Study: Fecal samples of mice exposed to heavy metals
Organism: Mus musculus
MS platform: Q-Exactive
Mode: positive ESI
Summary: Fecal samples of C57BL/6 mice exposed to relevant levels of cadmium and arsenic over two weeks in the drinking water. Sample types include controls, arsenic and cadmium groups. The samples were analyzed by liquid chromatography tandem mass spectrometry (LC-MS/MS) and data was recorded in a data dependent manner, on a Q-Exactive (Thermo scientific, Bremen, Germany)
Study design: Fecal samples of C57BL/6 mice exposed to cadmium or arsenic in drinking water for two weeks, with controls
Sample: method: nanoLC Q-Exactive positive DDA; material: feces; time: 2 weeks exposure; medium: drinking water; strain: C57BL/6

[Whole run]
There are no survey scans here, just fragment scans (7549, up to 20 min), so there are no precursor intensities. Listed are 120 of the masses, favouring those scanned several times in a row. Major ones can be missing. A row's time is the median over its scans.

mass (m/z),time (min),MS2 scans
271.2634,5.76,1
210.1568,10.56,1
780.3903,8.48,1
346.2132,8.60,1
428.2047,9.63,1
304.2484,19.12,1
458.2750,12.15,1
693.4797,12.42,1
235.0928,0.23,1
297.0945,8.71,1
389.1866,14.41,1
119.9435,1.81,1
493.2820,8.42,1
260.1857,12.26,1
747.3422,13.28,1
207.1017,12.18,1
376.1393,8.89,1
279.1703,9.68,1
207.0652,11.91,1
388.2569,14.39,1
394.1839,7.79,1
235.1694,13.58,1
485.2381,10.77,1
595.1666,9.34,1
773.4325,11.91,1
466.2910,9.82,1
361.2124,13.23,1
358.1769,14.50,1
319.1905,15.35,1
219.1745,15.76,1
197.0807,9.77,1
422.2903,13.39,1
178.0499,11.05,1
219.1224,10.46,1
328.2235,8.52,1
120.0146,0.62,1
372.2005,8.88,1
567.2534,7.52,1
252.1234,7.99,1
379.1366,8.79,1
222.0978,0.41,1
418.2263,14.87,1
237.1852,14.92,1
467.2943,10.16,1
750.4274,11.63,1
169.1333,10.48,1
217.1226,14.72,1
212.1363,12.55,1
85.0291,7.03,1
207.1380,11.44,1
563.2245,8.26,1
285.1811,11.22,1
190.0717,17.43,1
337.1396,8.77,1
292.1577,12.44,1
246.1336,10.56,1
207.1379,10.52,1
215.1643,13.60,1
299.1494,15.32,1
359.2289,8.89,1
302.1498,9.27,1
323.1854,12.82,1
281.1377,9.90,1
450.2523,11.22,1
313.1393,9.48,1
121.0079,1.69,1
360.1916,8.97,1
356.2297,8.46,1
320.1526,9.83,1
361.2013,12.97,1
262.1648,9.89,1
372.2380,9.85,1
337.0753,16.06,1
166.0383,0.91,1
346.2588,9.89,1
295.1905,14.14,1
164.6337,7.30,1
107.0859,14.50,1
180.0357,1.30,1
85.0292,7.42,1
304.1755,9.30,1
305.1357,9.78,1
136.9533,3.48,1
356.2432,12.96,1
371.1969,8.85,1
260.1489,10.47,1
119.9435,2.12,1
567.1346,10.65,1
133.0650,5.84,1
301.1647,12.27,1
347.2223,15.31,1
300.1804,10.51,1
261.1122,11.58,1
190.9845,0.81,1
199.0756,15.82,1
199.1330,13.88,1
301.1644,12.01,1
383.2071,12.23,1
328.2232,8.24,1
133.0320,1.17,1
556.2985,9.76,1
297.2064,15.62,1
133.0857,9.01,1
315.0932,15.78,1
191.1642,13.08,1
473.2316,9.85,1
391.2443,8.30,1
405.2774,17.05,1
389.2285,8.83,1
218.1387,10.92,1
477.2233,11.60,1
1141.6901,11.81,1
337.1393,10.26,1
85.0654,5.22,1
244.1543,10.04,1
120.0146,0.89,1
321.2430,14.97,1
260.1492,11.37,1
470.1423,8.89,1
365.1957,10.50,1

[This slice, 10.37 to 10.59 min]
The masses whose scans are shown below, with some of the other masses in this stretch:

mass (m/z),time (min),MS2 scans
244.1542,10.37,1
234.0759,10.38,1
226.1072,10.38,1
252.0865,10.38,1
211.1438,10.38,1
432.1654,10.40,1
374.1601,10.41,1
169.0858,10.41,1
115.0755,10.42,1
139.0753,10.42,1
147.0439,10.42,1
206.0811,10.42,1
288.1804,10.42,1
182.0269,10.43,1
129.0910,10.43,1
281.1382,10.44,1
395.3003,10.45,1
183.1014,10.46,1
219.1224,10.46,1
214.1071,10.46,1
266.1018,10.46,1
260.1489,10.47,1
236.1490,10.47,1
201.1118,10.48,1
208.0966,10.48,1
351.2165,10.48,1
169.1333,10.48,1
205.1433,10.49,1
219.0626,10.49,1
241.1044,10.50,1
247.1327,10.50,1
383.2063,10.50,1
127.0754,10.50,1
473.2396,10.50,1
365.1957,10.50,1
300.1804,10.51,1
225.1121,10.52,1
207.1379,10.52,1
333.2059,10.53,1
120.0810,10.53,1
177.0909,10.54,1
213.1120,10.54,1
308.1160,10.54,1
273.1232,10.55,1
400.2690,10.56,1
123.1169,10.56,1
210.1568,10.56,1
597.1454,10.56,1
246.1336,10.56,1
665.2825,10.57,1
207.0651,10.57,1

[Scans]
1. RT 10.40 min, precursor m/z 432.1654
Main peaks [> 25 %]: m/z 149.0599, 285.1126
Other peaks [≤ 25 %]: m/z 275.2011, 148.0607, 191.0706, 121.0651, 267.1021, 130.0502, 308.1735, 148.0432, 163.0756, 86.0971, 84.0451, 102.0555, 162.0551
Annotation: Tentative composition C22H26NO8+.
Assigned peaks: 84.0451 C4H6NO+; 86.0971 C5H12N+; 102.0555 C4H8NO2+; 121.0651 C8H9O+; 130.0502 C5H8NO3+; 148.0607 C5H10NO4+; 149.0599 C9H9O2+; 163.0756 C10H11O2+; 191.0706 C11H11O3+; 267.1021 C17H15O3+ loss of C5H11NO5; 285.1126 C17H17O4+ loss of C5H9NO4

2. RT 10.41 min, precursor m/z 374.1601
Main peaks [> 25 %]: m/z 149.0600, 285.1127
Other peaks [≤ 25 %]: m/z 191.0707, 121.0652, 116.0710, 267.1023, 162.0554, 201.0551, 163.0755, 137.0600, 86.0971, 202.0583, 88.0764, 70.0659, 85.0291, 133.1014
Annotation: Ion C20H24NO6+, likely [M+H]+ of C20H23NO6; structure open.
Assigned peaks: 70.0659 C4H8N+; 86.0971 C5H12N+; 88.0764 C4H10NO+; 116.0710 C5H10NO2+; 121.0652 C8H9O+; 137.0600 C8H9O2+; 149.0600 C9H9O2+; 162.0554 C9H8NO2+; 163.0755 C10H11O2+; 191.0707 C11H11O3+ loss of C9H13NO3; 201.0551 C12H9O3+ loss of C8H15NO3; 267.1023 C17H15O3+ loss of C3H9NO3; 285.1127 C17H17O4+ loss of C3H7NO2

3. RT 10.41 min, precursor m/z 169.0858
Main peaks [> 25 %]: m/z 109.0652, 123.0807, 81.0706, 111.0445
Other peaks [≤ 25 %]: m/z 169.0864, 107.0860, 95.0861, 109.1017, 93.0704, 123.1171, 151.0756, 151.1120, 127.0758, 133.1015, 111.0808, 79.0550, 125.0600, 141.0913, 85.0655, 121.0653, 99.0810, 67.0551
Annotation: Ion C9H13O3+, likely [M+H]+ of C9H12O3; structure open.
Candidates for C9H12O3 [M+H]+, with the chance of each: 3-methyl-2-(3-oxobutyl)-2H-furan-5-one, CC(=O)CCC1OC(=O)C=C1C: 13%; 3,5-dimethyl-5-(2-oxopropyl)furan-2-one, CC(=O)CC1(C)C=C(C)C(=O)O1: 5%; CC(=O)CCC1=C(C)COC1=O (in silico): 4%; not listed: 78%
Assigned peaks: 79.0550 C6H7+ loss of C3H6O3; 81.0706 C6H9+ loss of C3H4O3; 85.0655 C5H9O+ loss of C4H4O2; 93.0704 C7H9+ loss of C2H4O3; 95.0861 C7H11+ loss of C2H2O3; 107.0860 C8H11+ loss of CH2O3; 109.0652 C7H9O+ loss of C2H4O2; 111.0445 C6H7O2+ loss of C3H6O; 111.0808 C7H11O+ loss of C2H2O2; 121.0653 C8H9O+ loss of CH4O2; 123.0807 C8H11O+ loss of CH2O2; 125.0600 C7H9O2+ loss of C2H4O; 127.0758 C7H11O2+ loss of C2H2O; 141.0913 C8H13O2+ loss of CO; 151.0756 C9H11O2+ loss of H2O; 169.0864 C9H13O3+ (precursor)

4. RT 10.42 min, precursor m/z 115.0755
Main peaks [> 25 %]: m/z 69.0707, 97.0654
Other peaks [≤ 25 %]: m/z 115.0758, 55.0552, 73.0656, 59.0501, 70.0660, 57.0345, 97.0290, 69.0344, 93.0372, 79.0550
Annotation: Ion C6H11O2+, likely [M+H]+ of C6H10O2; structure open. Likely class: Lactones.
Assigned peaks: 55.0552 C4H7+ loss of C2H4O2; 57.0345 C3H5O+ loss of C3H6O; 59.0501 C3H7O+ loss of C3H4O; 69.0707 C5H9+ loss of CH2O2; 73.0656 C4H9O+ loss of C2H2O; 97.0654 C6H9O+ loss of H2O; 115.0758 C6H11O2+ (precursor)

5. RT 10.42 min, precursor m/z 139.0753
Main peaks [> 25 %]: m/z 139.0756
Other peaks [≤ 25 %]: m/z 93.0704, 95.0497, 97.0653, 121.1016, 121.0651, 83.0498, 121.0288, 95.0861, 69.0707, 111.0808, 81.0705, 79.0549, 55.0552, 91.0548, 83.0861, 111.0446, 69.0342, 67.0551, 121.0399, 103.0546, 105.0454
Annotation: Ion formula C8H11O2+; adduct and structure open.
Assigned peaks: 55.0552 C4H7+ loss of C4H4O2; 67.0551 C5H7+ loss of C3H4O2; 69.0342 C4H5O+ loss of C4H6O; 69.0707 C5H9+ loss of C3H2O2; 79.0549 C6H7+ loss of C2H4O2; 81.0705 C6H9+ loss of C2H2O2; 83.0498 C5H7O+ loss of C3H4O; 83.0861 C6H11+ loss of C2O2; 91.0548 C7H7+ loss of CH4O2; 93.0704 C7H9+ loss of CH2O2; 95.0497 C6H7O+ loss of C2H4O; 95.0861 C7H11+ loss of CO2; 97.0653 C6H9O+ loss of C2H2O; 103.0546 C8H7+ loss of 2 H2O; 111.0446 C6H7O2+ loss of C2H4; 111.0808 C7H11O+ loss of CO; 121.0651 C8H9O+ loss of H2O; 139.0756 C8H11O2+ (precursor)

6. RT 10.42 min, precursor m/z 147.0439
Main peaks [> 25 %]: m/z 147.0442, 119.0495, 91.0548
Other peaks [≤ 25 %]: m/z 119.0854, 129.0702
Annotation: Ion formula C9H7O2+; adduct and structure open.
Assigned peaks: 91.0548 C7H7+ loss of C2O2; 119.0495 C8H7O+ loss of CO; 147.0442 C9H7O2+ (precursor)

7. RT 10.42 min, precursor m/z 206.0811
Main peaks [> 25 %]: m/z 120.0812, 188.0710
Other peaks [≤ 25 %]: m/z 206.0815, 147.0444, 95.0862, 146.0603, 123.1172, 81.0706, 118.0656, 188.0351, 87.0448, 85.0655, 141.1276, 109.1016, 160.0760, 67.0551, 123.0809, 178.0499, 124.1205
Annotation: Ion formula C11H12NO3+; adduct and structure open. May be an in-source fragment.
Assigned peaks: 67.0551 C5H7+ loss of C6H5NO3; 81.0706 C6H9+ loss of C5H3NO3; 85.0655 C5H9O+ loss of C6H3NO2; 87.0448 C4H7O2+ loss of C7H5NO; 118.0656 C8H8N+ loss of C3H4O3; 120.0812 C8H10N+ loss of C3H2O3; 146.0603 C9H8NO+ loss of C2H4O2; 147.0444 C9H7O2+ loss of C2H5NO; 160.0760 C10H10NO+ loss of CH2O2; 188.0710 C11H10NO2+ loss of H2O; 206.0815 C11H12NO3+ (precursor)

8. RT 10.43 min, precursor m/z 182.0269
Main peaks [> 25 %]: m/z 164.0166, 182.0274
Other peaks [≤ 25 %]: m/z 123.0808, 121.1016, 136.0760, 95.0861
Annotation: Losses from the precursor: H2O to 164.0166. Formula candidates: C8H8NO2S+, score 0.78.

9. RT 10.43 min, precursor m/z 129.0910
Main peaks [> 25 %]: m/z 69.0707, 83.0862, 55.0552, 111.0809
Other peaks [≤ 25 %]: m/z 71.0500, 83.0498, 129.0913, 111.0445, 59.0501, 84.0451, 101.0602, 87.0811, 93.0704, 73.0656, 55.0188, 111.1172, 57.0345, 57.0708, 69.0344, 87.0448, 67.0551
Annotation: Ion C7H13O2+, likely [M+H]+ of C7H12O2; structure open.
Assigned peaks: 55.0188 C3H3O+ loss of C4H10O; 55.0552 C4H7+ loss of C3H6O2; 57.0345 C3H5O+ loss of C4H8O; 57.0708 C4H9+ loss of C3H4O2; 59.0501 C3H7O+ loss of C4H6O; 69.0707 C5H9+ loss of C2H4O2; 71.0500 C4H7O+ loss of C3H6O; 73.0656 C4H9O+ loss of C3H4O; 83.0498 C5H7O+ loss of C2H6O; 83.0862 C6H11+ loss of CH2O2; 87.0811 C5H11O+ loss of C2H2O; 93.0704 C7H9+ loss of 2 H2O; 101.0602 C5H9O2+ loss of C2H4; 111.0809 C7H11O+ loss of H2O; 129.0913 C7H13O2+ (precursor)

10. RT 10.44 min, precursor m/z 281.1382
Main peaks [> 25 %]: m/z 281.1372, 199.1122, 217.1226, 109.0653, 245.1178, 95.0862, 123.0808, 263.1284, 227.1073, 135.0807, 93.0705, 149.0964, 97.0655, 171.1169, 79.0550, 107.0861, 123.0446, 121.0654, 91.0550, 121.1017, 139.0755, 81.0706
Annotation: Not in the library, but it fragments like Verrucarol (CC1=CC2OC3CC(O)C(C)(C2(CO)CC1)C31CO1) offset by +13.9793 = +O -H2. Ion C15H21O5+, neutral C15H20O5. The scaffold is a hypothesis.
Assigned peaks: 79.0550 C6H7+; 81.0706 C6H9+; 91.0550 C7H7+ loss of C8H14O5; 93.0705 C7H9+ loss of C8H12O5; 95.0862 C7H11+ loss of C8H10O5; 97.0655 C6H9O+ loss of C9H12O4; 107.0861 C8H11+ loss of C7H10O5; 109.0653 C7H9O+ loss of C8H12O4; 121.0654 C8H9O+ loss of C7H12O4; 121.1017 C9H13+ loss of C6H8O5; 123.0446 C7H7O2+ loss of C8H14O3; 123.0808 C8H11O+ loss of C7H10O4; 135.0807 C9H11O+ loss of C6H10O4; 171.1169 C13H15+ loss of C2H6O5; 199.1122 C14H15O+; 217.1226 C14H17O2+ loss of CH2O2 + H2O; 227.1073 C15H15O2+ loss of 3 H2O; 245.1178 C15H17O3+ loss of 2 H2O; 263.1284 C15H19O4+ loss of H2O; 281.1372 C15H21O5+ (precursor)

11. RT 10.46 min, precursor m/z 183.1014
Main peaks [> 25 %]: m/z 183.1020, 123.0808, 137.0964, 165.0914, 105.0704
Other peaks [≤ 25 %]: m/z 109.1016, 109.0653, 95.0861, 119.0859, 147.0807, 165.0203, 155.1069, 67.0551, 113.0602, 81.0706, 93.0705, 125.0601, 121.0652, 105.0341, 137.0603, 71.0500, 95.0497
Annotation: Ion formula C10H15O3+; adduct and structure open.
Assigned peaks: 67.0551 C5H7+ loss of C5H8O3; 71.0500 C4H7O+ loss of C6H8O2; 81.0706 C6H9+ loss of C4H6O3; 93.0705 C7H9+ loss of C3H6O3; 95.0497 C6H7O+ loss of C4H8O2; 95.0861 C7H11+ loss of C3H4O3; 105.0341 C7H5O+; 105.0704 C8H9+ loss of C2H6O3; 109.0653 C7H9O+ loss of C3H6O2; 109.1016 C8H13+ loss of C2H2O3; 113.0602 C6H9O2+ loss of C4H6O; 119.0859 C9H11+ loss of CH2O2 + H2O; 121.0652 C8H9O+ loss of C2H6O2; 123.0808 C8H11O+ loss of C2H4O2; 125.0601 C7H9O2+ loss of C3H6O; 137.0603 C8H9O2+ loss of C2H6O; 137.0964 C9H13O+ loss of CH2O2; 147.0807 C10H11O+ loss of 2 H2O; 155.1069 C9H15O2+ loss of CO; 165.0914 C10H13O2+ loss of H2O; 183.1020 C10H15O3+ (precursor)

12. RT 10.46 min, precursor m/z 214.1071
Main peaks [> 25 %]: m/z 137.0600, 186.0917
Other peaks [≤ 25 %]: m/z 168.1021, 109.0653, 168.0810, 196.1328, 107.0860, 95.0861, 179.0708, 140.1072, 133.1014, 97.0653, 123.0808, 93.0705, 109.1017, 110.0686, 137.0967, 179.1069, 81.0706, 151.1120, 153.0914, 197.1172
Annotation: Ion C10H16NO4+, likely [M+NH4]+ of C10H12O4; structure open.
Assigned peaks: 81.0706 C6H9+ loss of C4H7NO4; 93.0705 C7H9+ loss of C3H7NO4; 95.0861 C7H11+ loss of C3H5NO4; 97.0653 C6H9O+ loss of C4H7NO3; 107.0860 C8H11+ loss of C2H5NO4; 109.0653 C7H9O+ loss of C3H7NO3; 109.1017 C8H13+ loss of C2H3NO4; 123.0808 C8H11O+ loss of C2H5NO3; 137.0600 C8H9O2+ loss of C2H7NO2; 137.0967 C9H13O+ loss of CH3NO3; 153.0914 C9H13O2+ loss of CH3NO2; 168.1021 C9H14NO2+ loss of CH2O2; 179.0708 C10H11O3+ loss of H2O + NH3

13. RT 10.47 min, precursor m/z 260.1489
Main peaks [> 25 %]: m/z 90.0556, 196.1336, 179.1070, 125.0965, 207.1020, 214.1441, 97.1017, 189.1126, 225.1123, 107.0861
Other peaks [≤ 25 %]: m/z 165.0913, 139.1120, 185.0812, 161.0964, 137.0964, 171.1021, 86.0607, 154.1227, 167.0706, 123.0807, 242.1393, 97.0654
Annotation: Ion C12H22NO5+, likely [M+H]+ of C12H21NO5; structure open.
Candidates for C12H21NO5 [M+H]+, with the chance of each: CC(NC(=O)CCCCCCCC(=O)O)C(=O)O (in silico): 12%; not listed: 88%
Assigned peaks: 86.0607 C4H8NO+ loss of C8H14O4; 90.0556 C3H8NO2+ loss of C9H14O3; 97.0654 C6H9O+ loss of C6H13NO4; 97.1017 C7H13+ loss of C5H9NO5; 107.0861 C8H11+ loss of C4H11NO5; 123.0807 C8H11O+ loss of C4H11NO4; 125.0965 C8H13O+ loss of C4H9NO4; 137.0964 C9H13O+ loss of C3H9NO4; 139.1120 C9H15O+ loss of C3H7NO4; 154.1227 C9H16NO+ loss of C3H6O4; 161.0964 C11H13O+; 165.0913 C10H13O2+; 167.0706 C9H11O3+; 171.1021 C9H15O3+ loss of C3H7NO2; 179.1070 C11H15O2+; 185.0812 C9H13O4+ loss of C3H9NO; 189.1126 C9H17O4+ loss of C3H5NO; 196.1336 C11H18NO2+ loss of CH2O2 + H2O; 207.1020 C12H15O3+ loss of 2 H2O + NH3; 214.1441 C11H20NO3+ loss of CH2O2; 225.1123 C12H17O4+ loss of H2O + NH3; 242.1393 C12H20NO4+ loss of H2O

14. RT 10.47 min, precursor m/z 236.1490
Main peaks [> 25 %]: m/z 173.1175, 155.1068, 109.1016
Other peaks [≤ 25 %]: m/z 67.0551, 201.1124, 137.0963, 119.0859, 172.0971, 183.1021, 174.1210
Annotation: Tentatively 2-Hydroxydecanedioic acid, O=C(O)CCCCCCCC(O)C(=O)O (C10H18O5, [M+NH4]+).
Candidates for C10H18O5 [M+NH4]+, with the chance of each: 2-Hydroxydecanedioic acid, O=C(O)CCCCCCCC(O)C(=O)O: 53%; not listed: 47%
Assigned peaks: 67.0551 C5H7+; 109.1016 C8H13+; 137.0963 C9H13O+; 155.1068 C9H15O2+; 173.1175 C9H17O3+ loss of CH5NO2; 201.1124 C10H17O4+ loss of H2O + NH3

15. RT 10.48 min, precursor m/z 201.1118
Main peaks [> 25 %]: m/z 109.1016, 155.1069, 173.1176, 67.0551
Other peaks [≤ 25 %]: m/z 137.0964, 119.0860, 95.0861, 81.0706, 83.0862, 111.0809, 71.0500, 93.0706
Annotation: Ion formula C10H17O4+; adduct and structure open. May be an in-source fragment.
Assigned peaks: 67.0551 C5H7+ loss of C5H10O4; 81.0706 C6H9+ loss of C4H8O4; 83.0862 C6H11+ loss of C4H6O4; 95.0861 C7H11+ loss of C3H6O4; 109.1016 C8H13+ loss of C2H4O4; 119.0860 C9H11+; 137.0964 C9H13O+ loss of CH2O2 + H2O; 155.1069 C9H15O2+ loss of CH2O2; 173.1176 C9H17O3+ loss of CO

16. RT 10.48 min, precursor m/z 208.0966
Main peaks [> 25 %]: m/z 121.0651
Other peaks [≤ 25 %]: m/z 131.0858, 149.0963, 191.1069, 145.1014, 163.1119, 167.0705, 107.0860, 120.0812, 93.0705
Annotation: Ion formula C11H14NO3+; adduct and structure open.
Assigned peaks: 107.0860 C8H11+ loss of C3H3NO3; 121.0651 C8H9O+ loss of C3H5NO2; 131.0858 C10H11+ loss of CH3NO3; 149.0963 C10H13O+ loss of CHNO2; 167.0705 C9H11O3+ loss of C2H3N

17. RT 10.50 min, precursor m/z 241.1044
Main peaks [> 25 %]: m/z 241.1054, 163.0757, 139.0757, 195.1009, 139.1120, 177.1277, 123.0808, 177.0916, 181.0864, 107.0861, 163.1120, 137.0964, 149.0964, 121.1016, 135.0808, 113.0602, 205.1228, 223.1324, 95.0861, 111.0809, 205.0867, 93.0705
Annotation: Appears at about the same time as scan 14, and the two masses fit one molecule, C10H18O5, as [M+NH4]+ there and [M+Na]+ here. The ion is then C10H18NaO5+.
Assigned peaks: 93.0705 C7H9+; 95.0861 C7H11+ loss of C3H7NaO5; 107.0861 C8H11+; 111.0809 C7H11O+ loss of C3H7NaO4; 113.0602 C6H9O2+ loss of C4H9NaO3; 121.1016 C9H13+; 123.0808 C8H11O+; 135.0808 C9H11O+; 137.0964 C9H13O+; 139.0757 C8H11O2+; 139.1120 C9H15O+ loss of CH3NaO4; 149.0964 C10H13O+; 163.0757 C10H11O2+; 181.0864 C10H13O3+; 195.1009 C9H16NaO3+ loss of CH2O2; 241.1054 C10H18NaO5+ (precursor)

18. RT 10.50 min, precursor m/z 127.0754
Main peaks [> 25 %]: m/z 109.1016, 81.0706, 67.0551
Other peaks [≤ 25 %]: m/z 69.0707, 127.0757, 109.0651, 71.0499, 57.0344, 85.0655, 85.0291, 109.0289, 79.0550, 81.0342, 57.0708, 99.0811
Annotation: Ion C7H11O2+, likely [M+H]+ of C7H10O2; structure open.
Assigned peaks: 57.0344 C3H5O+ loss of C4H6O; 67.0551 C5H7+ loss of C2H4O2; 69.0707 C5H9+ loss of C2H2O2; 71.0499 C4H7O+ loss of C3H4O; 79.0550 C6H7+ loss of CH4O2; 81.0342 C5H5O+ loss of C2H6O; 81.0706 C6H9+ loss of CH2O2; 85.0291 C4H5O2+ loss of C3H6; 85.0655 C5H9O+ loss of C2H2O; 109.0651 C7H9O+ loss of H2O; 127.0757 C7H11O2+ (precursor)

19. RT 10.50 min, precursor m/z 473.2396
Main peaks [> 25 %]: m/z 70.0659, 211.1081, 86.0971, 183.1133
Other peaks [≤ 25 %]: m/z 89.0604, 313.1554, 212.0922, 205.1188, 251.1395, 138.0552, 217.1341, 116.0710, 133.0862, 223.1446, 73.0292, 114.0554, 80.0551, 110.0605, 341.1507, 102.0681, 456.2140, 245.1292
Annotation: Ion C24H33N4O6+, likely [M+H]+ of C24H32N4O6; structure open.
Assigned peaks: 70.0659 C4H8N+; 73.0292 C3H5O2+; 86.0971 C5H12N+; 110.0605 C6H8NO+; 114.0554 C5H8NO2+; 116.0710 C5H10NO2+; 138.0552 C7H8NO2+; 183.1133 C9H15N2O2+; 205.1188 C8H17N2O4+; 211.1081 C10H15N2O3+; 212.0922 C10H14NO4+; 217.1341 C13H17N2O+; 223.1446 C12H19N2O2+; 251.1395 C13H19N2O3+; 313.1554 C18H21N2O3+ loss of C6H12N2O3; 341.1507 C19H21N2O4+ loss of C5H12N2O2

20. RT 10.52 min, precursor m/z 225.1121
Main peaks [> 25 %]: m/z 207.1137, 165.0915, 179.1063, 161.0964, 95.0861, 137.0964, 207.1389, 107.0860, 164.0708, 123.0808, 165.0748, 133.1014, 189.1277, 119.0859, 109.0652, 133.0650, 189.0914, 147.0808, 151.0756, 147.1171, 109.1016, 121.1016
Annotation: Ion C12H17O4+, likely [M+H]+ of C12H16O4; structure open.
Assigned peaks: 95.0861 C7H11+ loss of C5H6O4; 107.0860 C8H11+ loss of C4H6O4; 109.0652 C7H9O+ loss of C5H8O3; 109.1016 C8H13+ loss of C4H4O4; 119.0859 C9H11+ loss of C3H6O4; 121.1016 C9H13+ loss of C3H4O4; 123.0808 C8H11O+ loss of C4H6O3; 133.0650 C9H9O+ loss of C3H8O3; 133.1014 C10H13+ loss of C2H4O4; 137.0964 C9H13O+ loss of C3H4O3; 147.0808 C10H11O+ loss of C2H6O3; 147.1171 C11H15+ loss of CH2O4; 151.0756 C9H11O2+ loss of C3H6O2; 161.0964 C11H13O+ loss of CH2O2 + H2O; 165.0915 C10H13O2+ loss of C2H4O2; 189.0914 C12H13O2+ loss of 2 H2O

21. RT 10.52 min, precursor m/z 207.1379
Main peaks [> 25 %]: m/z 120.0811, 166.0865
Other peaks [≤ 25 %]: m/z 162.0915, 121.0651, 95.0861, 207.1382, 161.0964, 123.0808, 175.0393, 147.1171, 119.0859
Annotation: Fragments with one fitting formula: 95.0861 C7H11+.

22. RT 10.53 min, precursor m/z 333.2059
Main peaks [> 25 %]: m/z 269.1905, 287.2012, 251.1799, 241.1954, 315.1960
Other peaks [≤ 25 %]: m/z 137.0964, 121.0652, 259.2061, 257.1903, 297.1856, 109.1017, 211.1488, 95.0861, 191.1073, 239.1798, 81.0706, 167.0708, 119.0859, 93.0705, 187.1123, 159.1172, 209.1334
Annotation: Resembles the [M+H]+ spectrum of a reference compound (C=CC1(C)CC(O)C2(CCC3C(C)(C(=O)O)CCCC3(C)C2=O)C1, m/z 335.2217); the precursor differs by -H2. So [M+H]+ of C20H28O4. The link is tentative.
Assigned peaks: 109.1017 C8H13+; 119.0859 C9H11+; 121.0652 C8H9O+; 137.0964 C9H13O+ loss of C11H16O3; 159.1172 C12H15+ loss of C8H14O4; 191.1073 C12H15O2+ loss of C8H14O2; 211.1488 C16H19+ loss of C4H10O4; 241.1954 C18H25+ loss of C2H4O4; 251.1799 C19H23+; 269.1905 C19H25O+ loss of CH2O2 + H2O; 287.2012 C19H27O2+ loss of CH2O2; 297.1856 C20H25O2+ loss of 2 H2O; 315.1960 C20H27O3+ loss of H2O

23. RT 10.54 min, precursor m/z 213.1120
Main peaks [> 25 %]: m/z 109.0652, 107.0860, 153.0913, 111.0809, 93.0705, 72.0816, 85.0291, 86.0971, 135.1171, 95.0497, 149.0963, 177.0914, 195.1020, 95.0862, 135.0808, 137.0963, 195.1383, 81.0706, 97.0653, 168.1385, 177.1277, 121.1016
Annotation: Losses from the precursor: H2O to 195.1020, 2 H2O to 177.0914, C2H4O2 to 153.0913, CH2O2 + H2O to 149.0963. Fragments with one fitting formula: 135.1171 C10H15+, 121.1016 C9H13+, 111.0809 C7H11O+, 109.0652 C7H9O+, 107.0860 C8H11+, 97.0653 C6H9O+, 95.0862 C7H11+, 95.0497 C6H7O+, 93.0705 C7H9+, 85.0291 C4H5O2+, 81.0706 C6H9+, 72.0816 C4H10N+.

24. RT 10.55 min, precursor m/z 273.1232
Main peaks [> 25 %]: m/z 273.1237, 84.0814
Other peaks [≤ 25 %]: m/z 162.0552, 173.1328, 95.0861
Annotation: Ion C15H17N2O3+, likely [M+H]+ of C15H16N2O3; structure open.
Assigned peaks: 84.0814 C5H10N+ loss of C10H7NO3; 162.0552 C9H8NO2+ loss of C6H9NO; 273.1237 C15H17N2O3+ (precursor)

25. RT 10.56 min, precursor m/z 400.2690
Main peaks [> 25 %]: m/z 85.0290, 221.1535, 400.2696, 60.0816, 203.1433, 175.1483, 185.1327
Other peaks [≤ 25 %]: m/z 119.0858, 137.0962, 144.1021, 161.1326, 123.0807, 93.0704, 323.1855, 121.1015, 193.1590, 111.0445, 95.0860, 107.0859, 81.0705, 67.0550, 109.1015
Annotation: Lipid: CAR 14:2;O2 (C21H37NO6, [M+H]+).
Assigned peaks: 60.0816 C3H10N+; 67.0550 C5H7+; 81.0705 C6H9+; 85.0290 C4H5O2+; 93.0704 C7H9+; 95.0860 C7H11+; 107.0859 C8H11+; 109.1015 C8H13+; 111.0445 C6H7O2+; 119.0858 C9H11+; 121.1015 C9H13+; 123.0807 C8H11O+; 137.0962 C9H13O+; 144.1021 C7H14NO2+; 161.1326 C12H17+; 175.1483 C13H19+; 185.1327 C14H17+; 193.1590 C13H21O+; 203.1433 C14H19O+; 221.1535 C14H21O2+ loss of C7H17NO4; 323.1855 C18H27O5+; 400.2696 C21H38NO6+ (precursor)

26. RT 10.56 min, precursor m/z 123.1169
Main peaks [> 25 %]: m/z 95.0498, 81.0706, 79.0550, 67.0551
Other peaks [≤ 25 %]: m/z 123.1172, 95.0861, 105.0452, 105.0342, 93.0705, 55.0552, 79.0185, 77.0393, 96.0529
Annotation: Ion formula C9H15+; adduct and structure open.
Assigned peaks: 55.0552 C4H7+ loss of C5H8; 67.0551 C5H7+ loss of C4H8; 79.0550 C6H7+ loss of C3H8; 81.0706 C6H9+ loss of C3H6; 93.0705 C7H9+ loss of C2H6; 95.0861 C7H11+ loss of C2H4; 123.1172 C9H15+ (precursor)

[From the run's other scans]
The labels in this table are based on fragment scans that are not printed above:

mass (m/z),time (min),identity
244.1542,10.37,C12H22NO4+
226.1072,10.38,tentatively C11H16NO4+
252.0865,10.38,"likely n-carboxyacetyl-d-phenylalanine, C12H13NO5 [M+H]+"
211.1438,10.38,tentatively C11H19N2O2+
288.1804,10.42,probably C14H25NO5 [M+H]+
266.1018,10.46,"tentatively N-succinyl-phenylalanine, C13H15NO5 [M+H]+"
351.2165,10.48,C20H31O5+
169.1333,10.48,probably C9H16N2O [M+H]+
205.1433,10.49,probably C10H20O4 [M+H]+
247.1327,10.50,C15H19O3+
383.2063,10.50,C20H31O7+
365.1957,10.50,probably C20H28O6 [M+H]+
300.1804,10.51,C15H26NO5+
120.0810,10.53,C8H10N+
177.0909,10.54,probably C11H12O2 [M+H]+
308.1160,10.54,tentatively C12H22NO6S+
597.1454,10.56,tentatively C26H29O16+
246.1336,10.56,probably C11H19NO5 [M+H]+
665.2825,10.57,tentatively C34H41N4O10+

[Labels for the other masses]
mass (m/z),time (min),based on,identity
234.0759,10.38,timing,probably [M+H-H2O]+ of the molecule that gives 252.0865 (likely n-carboxyacetyl-d-phenylalanine)
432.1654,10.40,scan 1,tentatively C22H26NO8+
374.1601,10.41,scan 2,probably C20H23NO6 [M+H]+
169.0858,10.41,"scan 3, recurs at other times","probably C9H12O3 [M+H]+ (perhaps background, or a peak's tail)"
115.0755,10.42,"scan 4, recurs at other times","probably C6H10O2 [M+H]+ (perhaps background, or a peak's tail)"
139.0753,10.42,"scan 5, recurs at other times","C8H11O2+ (perhaps background, or a peak's tail)"
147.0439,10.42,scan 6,C9H7O2+
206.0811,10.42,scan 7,C11H12NO3+
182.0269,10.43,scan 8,unlabelled
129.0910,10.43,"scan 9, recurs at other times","probably C7H12O2 [M+H]+ (perhaps background, or a peak's tail)"
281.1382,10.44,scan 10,C15H21O5+
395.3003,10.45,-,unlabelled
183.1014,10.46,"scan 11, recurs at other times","C10H15O3+ (perhaps background, or a peak's tail)"
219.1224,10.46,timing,probably [M+H]+ of the molecule that gives 236.1490 (tentatively 2-Hydroxydecanedioic acid)
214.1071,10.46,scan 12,probably C10H12O4 [M+NH4]+
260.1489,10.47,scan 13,probably C12H21NO5 [M+H]+
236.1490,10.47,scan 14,"tentatively 2-Hydroxydecanedioic acid, C10H18O5 [M+NH4]+"
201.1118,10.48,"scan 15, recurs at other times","C10H17O4+ (perhaps background, or a peak's tail)"
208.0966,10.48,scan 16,C11H14NO3+
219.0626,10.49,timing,probably [M+Na]+ of the molecule that gives 214.1071 (C10H12O4)
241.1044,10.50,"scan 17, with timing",probably [M+Na]+ of the molecule that gives 236.1490 (tentatively 2-Hydroxydecanedioic acid)
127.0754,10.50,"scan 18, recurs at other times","probably C7H10O2 [M+H]+ (perhaps background, or a peak's tail)"
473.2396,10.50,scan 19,probably C24H32N4O6 [M+H]+
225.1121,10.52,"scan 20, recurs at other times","probably C12H16O4 [M+H]+ (perhaps background, or a peak's tail)"
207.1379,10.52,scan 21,unlabelled
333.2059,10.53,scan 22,probably C20H28O4 [M+H]+
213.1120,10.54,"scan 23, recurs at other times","unlabelled (perhaps background, or a peak's tail)"
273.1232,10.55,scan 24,probably C15H16N2O3 [M+H]+
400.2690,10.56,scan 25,"CAR 14:2;O2, C21H37NO6 [M+H]+"
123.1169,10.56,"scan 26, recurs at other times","C9H15+ (perhaps background, or a peak's tail)"
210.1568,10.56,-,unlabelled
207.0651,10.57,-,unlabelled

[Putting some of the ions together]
- At 10.38 min, 2 masses probably come from one molecule, likely n-carboxyacetyl-d-phenylalanine (C12H13NO5): 252.0865 [M+H]+ and 234.0759 [M+H-H2O]+.
- At 10.46 min, 2 masses probably come from one molecule, C10H12O4: 214.1071 [M+NH4]+ and 219.0626 [M+Na]+.
- At 10.47 min, 3 masses probably come from one molecule, tentatively 2-Hydroxydecanedioic acid (C10H18O5): 236.1490 [M+NH4]+, 219.1224 [M+H]+ and 241.1044 [M+Na]+.